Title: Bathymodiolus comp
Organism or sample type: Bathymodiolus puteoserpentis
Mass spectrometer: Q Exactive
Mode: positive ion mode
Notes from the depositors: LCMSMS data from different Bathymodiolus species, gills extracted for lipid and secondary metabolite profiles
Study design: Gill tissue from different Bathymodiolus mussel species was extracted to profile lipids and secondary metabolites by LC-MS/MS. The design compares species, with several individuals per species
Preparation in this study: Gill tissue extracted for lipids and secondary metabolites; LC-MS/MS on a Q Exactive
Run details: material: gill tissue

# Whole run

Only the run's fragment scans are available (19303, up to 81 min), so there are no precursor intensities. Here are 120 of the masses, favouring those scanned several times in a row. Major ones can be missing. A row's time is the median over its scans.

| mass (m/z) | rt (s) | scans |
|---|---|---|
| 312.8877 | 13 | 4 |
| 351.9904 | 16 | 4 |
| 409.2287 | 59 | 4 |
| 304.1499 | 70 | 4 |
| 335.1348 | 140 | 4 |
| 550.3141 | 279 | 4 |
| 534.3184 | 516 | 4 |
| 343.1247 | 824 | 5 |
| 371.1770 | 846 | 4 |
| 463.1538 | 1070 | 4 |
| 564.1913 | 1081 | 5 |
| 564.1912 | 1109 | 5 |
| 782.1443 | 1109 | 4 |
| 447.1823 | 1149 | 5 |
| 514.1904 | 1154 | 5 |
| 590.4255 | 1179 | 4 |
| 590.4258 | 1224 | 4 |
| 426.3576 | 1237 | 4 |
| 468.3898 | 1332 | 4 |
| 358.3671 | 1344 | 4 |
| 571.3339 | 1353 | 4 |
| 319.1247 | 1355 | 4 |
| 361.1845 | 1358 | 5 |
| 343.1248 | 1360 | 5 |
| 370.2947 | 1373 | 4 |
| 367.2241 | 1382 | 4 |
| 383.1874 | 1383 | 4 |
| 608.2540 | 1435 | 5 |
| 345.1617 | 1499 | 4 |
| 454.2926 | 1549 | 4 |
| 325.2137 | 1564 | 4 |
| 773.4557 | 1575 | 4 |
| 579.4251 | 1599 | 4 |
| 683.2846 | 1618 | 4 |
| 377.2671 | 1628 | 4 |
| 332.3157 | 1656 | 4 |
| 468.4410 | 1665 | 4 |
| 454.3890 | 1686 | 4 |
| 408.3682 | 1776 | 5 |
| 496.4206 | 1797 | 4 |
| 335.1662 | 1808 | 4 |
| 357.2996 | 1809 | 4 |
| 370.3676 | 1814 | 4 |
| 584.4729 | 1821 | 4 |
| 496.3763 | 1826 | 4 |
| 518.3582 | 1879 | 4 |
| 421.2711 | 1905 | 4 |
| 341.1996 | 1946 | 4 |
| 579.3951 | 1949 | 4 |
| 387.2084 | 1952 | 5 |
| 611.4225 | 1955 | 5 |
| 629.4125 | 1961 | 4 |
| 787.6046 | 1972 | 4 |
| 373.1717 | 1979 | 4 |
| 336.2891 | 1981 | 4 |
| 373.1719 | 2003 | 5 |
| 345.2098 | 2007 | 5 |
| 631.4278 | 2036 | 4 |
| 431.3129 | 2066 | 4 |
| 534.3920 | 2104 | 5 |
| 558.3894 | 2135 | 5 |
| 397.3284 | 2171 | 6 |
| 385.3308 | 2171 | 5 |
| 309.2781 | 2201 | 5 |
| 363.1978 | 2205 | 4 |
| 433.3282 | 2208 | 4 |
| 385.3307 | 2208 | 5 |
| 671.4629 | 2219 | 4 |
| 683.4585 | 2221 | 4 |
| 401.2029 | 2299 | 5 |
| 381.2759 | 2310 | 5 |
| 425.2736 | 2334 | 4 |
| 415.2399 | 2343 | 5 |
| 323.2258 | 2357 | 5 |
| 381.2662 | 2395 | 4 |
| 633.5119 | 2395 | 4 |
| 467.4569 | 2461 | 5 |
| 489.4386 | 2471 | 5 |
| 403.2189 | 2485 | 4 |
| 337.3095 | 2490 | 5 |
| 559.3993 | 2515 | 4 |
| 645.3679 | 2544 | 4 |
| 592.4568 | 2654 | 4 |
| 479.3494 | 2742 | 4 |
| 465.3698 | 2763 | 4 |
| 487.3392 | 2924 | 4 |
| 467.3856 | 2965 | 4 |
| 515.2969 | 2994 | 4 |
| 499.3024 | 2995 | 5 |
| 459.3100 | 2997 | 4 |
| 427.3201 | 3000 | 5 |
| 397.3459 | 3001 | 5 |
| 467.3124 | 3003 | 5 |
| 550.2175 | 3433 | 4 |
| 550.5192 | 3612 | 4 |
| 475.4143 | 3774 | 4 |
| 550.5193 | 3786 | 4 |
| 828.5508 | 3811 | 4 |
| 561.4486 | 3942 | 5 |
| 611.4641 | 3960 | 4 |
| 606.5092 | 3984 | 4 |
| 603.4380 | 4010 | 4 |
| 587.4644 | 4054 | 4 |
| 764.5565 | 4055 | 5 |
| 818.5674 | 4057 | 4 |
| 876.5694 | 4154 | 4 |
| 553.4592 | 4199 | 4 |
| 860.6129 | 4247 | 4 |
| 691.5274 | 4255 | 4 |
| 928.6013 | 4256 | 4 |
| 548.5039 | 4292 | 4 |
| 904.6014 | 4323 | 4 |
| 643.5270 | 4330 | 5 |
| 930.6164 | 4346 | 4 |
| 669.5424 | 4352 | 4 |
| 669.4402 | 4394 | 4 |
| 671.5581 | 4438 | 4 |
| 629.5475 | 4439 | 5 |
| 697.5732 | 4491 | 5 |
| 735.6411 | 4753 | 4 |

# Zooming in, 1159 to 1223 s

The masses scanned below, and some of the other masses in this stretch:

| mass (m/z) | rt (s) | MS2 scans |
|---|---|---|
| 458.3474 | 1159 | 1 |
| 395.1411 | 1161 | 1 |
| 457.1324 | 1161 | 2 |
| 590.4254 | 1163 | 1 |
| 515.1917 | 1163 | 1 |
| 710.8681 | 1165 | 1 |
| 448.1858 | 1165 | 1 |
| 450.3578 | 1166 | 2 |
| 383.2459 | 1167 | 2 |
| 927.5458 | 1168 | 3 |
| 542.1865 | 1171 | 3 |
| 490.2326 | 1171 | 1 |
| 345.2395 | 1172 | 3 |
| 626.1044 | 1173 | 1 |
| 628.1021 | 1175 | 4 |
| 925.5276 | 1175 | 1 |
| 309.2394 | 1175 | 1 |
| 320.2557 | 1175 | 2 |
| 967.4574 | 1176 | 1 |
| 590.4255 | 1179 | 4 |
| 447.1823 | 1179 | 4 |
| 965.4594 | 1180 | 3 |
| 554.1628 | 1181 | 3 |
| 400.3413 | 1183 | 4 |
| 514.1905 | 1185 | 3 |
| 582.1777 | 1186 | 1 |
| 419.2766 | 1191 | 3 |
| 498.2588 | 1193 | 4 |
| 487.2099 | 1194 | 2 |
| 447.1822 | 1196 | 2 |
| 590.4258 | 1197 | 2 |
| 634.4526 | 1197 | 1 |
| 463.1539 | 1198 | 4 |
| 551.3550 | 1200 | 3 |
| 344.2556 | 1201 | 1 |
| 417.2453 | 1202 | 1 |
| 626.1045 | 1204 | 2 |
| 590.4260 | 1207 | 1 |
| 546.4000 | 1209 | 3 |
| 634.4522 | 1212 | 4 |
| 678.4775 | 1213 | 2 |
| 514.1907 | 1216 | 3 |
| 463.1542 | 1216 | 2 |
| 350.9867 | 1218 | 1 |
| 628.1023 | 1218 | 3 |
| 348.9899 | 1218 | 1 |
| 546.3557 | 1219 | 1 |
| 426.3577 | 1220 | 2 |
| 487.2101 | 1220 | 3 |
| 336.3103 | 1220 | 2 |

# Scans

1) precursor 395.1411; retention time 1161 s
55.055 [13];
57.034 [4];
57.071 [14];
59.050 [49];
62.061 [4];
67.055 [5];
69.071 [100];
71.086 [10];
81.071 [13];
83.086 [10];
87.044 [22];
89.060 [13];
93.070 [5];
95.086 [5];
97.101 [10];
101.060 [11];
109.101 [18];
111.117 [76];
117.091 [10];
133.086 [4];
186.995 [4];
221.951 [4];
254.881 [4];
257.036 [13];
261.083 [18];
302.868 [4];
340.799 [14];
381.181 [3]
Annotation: By mass alone: 117.091 C6H13O2+, 111.117 C8H15+, 109.101 C8H13+, 101.060 C5H9O2+, 97.101 C7H13+, 89.060 C4H9O2+, 87.044 C4H7O2+, 83.086 C6H11+, 81.071 C6H9+, 71.086 C5H11+, 69.071 C5H9+, 57.071 C4H9+. No confident formula. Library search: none.

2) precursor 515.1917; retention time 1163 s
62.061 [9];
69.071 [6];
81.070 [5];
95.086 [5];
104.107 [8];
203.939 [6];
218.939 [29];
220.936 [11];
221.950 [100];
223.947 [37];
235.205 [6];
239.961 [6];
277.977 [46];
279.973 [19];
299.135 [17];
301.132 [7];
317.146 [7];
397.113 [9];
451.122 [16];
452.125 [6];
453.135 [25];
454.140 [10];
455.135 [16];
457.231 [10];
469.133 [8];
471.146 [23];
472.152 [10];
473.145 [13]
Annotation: Precursor loses C3H6 to 473.145. By mass alone: 104.107 C5H14NO+, 95.086 C7H11+, 81.070 C6H9+, 69.071 C5H9+, 62.061 C2H8NO+. No confident formula. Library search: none.

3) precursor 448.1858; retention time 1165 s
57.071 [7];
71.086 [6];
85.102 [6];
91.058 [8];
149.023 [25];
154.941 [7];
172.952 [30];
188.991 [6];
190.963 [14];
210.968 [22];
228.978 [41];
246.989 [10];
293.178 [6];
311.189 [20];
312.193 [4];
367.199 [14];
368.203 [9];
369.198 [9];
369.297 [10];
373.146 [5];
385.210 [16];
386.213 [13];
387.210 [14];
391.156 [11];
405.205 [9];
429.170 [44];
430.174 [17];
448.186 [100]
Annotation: By mass alone: 149.023 C8H5O3+, 85.102 C6H13+, 71.086 C5H11+, 57.071 C4H9+. No confident formula. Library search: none.

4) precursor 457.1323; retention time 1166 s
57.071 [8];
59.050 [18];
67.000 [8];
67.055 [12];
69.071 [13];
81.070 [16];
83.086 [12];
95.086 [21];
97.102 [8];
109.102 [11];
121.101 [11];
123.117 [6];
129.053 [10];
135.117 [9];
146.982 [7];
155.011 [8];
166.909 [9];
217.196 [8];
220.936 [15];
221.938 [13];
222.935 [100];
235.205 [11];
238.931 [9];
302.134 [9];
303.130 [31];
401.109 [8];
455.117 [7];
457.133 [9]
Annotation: By mass alone: 135.117 C10H15+, 123.117 C9H15+, 121.101 C9H13+, 109.102 C8H13+, 97.102 C7H13+, 95.086 C7H11+, 83.086 C6H11+, 81.070 C6H9+, 69.071 C5H9+, 67.055 C5H7+, 57.071 C4H9+. No confident formula. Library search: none.

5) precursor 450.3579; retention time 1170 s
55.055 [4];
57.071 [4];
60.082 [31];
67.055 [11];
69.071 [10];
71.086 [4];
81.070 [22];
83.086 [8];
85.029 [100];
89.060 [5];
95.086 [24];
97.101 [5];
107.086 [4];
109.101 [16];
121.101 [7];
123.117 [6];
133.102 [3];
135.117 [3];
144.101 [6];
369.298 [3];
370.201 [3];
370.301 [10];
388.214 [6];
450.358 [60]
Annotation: [M+H]+ of CAR 20:3, C27H47NO4 (rule-based lipid annotation).
Assigned peaks: 60.082 = C3H10N+; 67.055 = C5H7+; 69.071 = C5H9+; 71.086 = C5H11+; 81.070 = C6H9+; 83.086 = C6H11+; 85.029 = C4H5O2+; 95.086 = C7H11+; 97.101 = C7H13+; 109.101 = C8H13+; 121.101 = C9H13+; 123.117 = C9H15+; 144.101 = C7H14NO2+; 450.358 = precursor

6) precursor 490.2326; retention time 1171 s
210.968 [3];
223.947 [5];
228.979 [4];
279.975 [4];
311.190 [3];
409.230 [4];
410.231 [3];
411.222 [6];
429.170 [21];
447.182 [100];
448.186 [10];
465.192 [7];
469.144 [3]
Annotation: Tentative composition C21H42KNO7P+. This ion alone may not settle the call.

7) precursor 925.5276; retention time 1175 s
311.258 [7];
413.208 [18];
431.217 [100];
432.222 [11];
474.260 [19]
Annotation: The ion is C42H84N2NaO14P2+. Estimated probability 0.98.
Assigned peaks: 311.258 = C19H35O3+; 474.260 = C21H42NNaO7P+

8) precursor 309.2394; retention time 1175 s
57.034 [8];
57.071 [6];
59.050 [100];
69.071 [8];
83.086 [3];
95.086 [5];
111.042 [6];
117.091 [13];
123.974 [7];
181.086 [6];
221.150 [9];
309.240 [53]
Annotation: By mass alone: 117.091 C6H13O2+, 69.071 C5H9+, 57.071 C4H9+, 57.034 C3H5O+. No confident formula. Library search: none.

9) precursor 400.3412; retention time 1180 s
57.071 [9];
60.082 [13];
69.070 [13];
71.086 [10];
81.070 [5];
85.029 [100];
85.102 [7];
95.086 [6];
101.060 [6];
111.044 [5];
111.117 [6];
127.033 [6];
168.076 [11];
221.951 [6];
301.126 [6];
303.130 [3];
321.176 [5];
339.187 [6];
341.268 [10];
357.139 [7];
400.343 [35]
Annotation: acylcarnitine; CAR 16:0; C23H45NO4; [M+H]+.
Assigned peaks: 57.071 = C4H9+; 60.082 = C3H10N+; 69.070 = C5H9+; 71.086 = C5H11+; 81.070 = C6H9+; 85.029 = C4H5O2+; 85.102 = C6H13+; 95.086 = C7H11+; 101.060 = C5H9O2+; 111.044 = C6H7O2+; 111.117 = C8H15+; 400.343 = precursor

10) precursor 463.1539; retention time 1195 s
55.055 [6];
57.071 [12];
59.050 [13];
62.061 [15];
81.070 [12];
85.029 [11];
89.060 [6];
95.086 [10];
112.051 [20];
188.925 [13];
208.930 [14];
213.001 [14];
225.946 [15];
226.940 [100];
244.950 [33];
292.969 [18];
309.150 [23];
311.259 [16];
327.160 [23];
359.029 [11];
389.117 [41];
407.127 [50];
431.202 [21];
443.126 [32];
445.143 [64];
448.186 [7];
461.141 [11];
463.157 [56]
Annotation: By mass alone: 112.051 C4H6N3O+, 95.086 C7H11+, 89.060 C4H9O2+, 85.029 C4H5O2+, 81.070 C6H9+, 62.061 C2H8NO+, 59.050 C3H7O+, 57.071 C4H9+. No confident formula. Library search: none.

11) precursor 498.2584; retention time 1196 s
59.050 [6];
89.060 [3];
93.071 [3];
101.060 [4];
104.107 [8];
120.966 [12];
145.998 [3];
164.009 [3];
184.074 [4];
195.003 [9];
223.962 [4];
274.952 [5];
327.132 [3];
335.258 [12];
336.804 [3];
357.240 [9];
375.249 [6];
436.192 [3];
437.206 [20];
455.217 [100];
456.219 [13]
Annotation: Lipid LPE 18:3 (C23H42NO7P, [M+Na]+); chains and positions are not fixed. Estimated probability 0.90.
Assigned peaks: 59.050 = C3H7O+; 101.060 = C5H9O2+; 104.107 = C5H14NO+; 195.003 = C3H9NaO6P+; 335.258 = C19H36NaO3+ (C4H6NO4P lost); 357.240 = C21H34NaO3+ (C2H8NO4P lost); 455.217 = C21H37NaO7P+ (C2H5N lost)

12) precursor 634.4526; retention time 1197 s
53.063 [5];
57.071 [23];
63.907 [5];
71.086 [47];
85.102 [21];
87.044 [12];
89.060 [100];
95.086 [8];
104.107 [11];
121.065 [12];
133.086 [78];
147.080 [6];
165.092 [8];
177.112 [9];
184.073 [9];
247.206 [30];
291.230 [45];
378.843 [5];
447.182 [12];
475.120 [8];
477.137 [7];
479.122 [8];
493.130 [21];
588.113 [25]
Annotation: The ion is C33H64NO10+. Estimated probability 1.00.
Assigned peaks: 57.071 = C4H9+; 71.086 = C5H11+; 85.102 = C6H13+; 87.044 = C4H7O2+; 89.060 = C4H9O2+; 95.086 = C7H11+; 121.065 = C8H9O+; 133.086 = C6H13O3+; 147.080 = C10H11O+; 165.092 = C10H13O2+; 177.112 = C8H17O4+; 247.206 = C17H27O+

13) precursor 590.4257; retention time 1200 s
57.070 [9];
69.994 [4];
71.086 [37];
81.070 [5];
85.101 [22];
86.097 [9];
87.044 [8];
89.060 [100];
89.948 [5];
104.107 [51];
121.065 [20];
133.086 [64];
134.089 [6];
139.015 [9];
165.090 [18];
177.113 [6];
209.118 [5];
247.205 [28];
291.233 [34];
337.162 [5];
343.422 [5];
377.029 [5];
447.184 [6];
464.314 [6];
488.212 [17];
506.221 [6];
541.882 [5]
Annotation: The ion is C31H60NO9+. Estimated probability 0.99.
Assigned peaks: 57.070 = C4H9+; 71.086 = C5H11+; 81.070 = C6H9+; 85.101 = C6H13+; 87.044 = C4H7O2+; 121.065 = C8H9O+; 165.090 = C10H13O2+; 209.118 = C12H17O3+; 291.233 = C19H31O2+

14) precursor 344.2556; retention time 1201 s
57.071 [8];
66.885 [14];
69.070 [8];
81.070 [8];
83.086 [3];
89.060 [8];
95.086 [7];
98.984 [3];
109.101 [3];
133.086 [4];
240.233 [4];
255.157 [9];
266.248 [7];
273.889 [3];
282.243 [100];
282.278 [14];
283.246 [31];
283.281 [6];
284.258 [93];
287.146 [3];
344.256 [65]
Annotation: Tentatively the lipid NAE 18:3 (C20H35NO2, [M+Na]+). This ion alone may not settle the call. Estimated probability 0.86.
Assigned peaks: 57.071 = C4H9+; 69.070 = C5H9+; 81.070 = C6H9+; 95.086 = C7H11+; 266.248 = C17H32NO+ (C3H3NaO lost); 282.243 = C17H32NO2+ (C3H3Na lost); 284.258 = C17H34NO2+ (C3HNa lost); 344.256 = precursor

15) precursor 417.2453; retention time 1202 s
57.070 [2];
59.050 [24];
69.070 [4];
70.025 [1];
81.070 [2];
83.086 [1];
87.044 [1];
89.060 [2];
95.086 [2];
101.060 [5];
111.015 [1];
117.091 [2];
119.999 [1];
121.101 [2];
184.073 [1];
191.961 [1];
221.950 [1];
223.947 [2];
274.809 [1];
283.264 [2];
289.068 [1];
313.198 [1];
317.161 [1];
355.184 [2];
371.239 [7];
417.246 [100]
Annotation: By mass alone: 121.101 C9H13+, 117.091 C6H13O2+, 101.060 C5H9O2+, 95.086 C7H11+, 89.060 C4H9O2+, 87.044 C4H7O2+, 81.070 C6H9+, 69.070 C5H9+, 57.070 C4H9+. No confident formula. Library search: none.

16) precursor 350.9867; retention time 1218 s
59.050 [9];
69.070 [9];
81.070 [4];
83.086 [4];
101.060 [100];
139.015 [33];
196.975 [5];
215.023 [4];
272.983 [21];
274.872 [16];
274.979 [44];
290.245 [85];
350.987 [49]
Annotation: By mass alone: 101.060 C5H9O2+, 69.070 C5H9+, 59.050 C3H7O+. No confident formula. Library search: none.

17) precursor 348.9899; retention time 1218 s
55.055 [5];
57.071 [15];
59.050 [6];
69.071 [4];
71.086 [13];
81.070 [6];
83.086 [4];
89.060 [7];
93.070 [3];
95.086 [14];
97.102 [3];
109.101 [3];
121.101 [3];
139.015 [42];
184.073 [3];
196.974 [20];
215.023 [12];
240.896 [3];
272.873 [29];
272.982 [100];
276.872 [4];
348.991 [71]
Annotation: The ion is C9H18Cl3NaO4P+.

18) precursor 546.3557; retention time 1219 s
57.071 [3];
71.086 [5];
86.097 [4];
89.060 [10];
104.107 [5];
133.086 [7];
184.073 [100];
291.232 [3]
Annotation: lysophosphatidylcholine; LPC 20:3; C28H52NO7P; [M+H]+.
Assigned peaks: 71.086 = C5H11+; 86.097 = C5H12N+; 104.107 = C5H14NO+; 184.073 = C5H15NO4P+

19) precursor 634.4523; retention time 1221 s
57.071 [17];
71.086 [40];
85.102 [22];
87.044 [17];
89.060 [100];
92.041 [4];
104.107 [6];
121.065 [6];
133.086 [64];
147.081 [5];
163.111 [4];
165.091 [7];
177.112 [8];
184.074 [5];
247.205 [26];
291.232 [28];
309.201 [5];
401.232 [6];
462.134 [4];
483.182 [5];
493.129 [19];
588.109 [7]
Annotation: The ion is C33H64NO10+. Estimated probability 1.00.
Assigned peaks: 57.071 = C4H9+; 71.086 = C5H11+; 85.102 = C6H13+; 87.044 = C4H7O2+; 89.060 = C4H9O2+; 121.065 = C8H9O+; 133.086 = C6H13O3+; 147.081 = C10H11O+; 165.091 = C10H13O2+; 177.112 = C8H17O4+; 291.232 = C19H31O2+

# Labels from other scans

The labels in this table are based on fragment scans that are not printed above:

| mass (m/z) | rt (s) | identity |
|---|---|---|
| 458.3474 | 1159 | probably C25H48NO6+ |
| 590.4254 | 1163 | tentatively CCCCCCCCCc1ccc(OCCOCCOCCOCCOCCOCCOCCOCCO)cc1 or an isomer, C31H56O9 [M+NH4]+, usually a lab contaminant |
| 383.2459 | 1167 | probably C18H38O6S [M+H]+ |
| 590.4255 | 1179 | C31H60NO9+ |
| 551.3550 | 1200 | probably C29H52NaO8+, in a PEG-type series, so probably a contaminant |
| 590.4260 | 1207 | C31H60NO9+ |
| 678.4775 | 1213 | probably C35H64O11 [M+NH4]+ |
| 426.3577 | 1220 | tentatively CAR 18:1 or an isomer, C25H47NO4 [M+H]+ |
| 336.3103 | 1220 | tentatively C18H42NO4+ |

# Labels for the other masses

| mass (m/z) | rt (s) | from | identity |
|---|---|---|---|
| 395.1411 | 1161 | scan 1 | unlabelled |
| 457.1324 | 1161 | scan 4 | unlabelled |
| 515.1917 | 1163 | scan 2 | unlabelled |
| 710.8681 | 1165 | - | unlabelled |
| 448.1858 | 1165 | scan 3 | unlabelled |
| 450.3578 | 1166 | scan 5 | CAR 20:3, C27H47NO4 [M+H]+ |
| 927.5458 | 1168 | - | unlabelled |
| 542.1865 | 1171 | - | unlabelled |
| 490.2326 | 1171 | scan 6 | tentatively C21H42KNO7P+ |
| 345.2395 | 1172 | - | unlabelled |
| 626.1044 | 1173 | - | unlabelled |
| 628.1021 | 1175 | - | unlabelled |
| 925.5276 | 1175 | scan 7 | C42H84N2NaO14P2+ |
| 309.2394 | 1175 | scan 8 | unlabelled |
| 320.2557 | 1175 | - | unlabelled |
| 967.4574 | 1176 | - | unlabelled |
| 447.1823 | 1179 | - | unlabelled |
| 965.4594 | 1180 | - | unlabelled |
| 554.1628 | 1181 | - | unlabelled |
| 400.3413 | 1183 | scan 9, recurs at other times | CAR 16:0, C23H45NO4 [M+H]+ (perhaps background, or a peak's tail) |
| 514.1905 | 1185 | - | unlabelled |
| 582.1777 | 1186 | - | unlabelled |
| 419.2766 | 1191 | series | likely a PEG-type polymer or detergent, one of a series 44.026 Da apart in neutral mass |
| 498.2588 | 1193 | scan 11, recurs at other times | LPE 18:3, C23H42NO7P [M+Na]+ (perhaps background, or a peak's tail) |
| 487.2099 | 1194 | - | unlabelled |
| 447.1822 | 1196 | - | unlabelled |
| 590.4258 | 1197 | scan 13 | C31H60NO9+ |
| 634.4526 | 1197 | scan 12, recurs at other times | C33H64NO10+ (perhaps background, or a peak's tail) |
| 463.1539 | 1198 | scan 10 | unlabelled |
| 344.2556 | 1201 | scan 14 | tentatively NAE 18:3, C20H35NO2 [M+Na]+ |
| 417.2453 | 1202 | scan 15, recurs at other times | unlabelled (perhaps background, or a peak's tail) |
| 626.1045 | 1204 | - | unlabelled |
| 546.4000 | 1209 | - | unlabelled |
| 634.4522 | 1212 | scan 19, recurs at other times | C33H64NO10+ (perhaps background, or a peak's tail) |
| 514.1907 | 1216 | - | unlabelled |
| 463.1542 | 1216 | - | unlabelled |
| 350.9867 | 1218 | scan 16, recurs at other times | unlabelled (perhaps background, or a peak's tail) |
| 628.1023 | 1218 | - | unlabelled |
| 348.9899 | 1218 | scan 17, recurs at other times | probably C9H18Cl3NaO4P+ (perhaps background, or a peak's tail) |
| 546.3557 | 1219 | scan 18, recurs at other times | LPC 20:3, C28H52NO7P [M+H]+ (perhaps background, or a peak's tail) |
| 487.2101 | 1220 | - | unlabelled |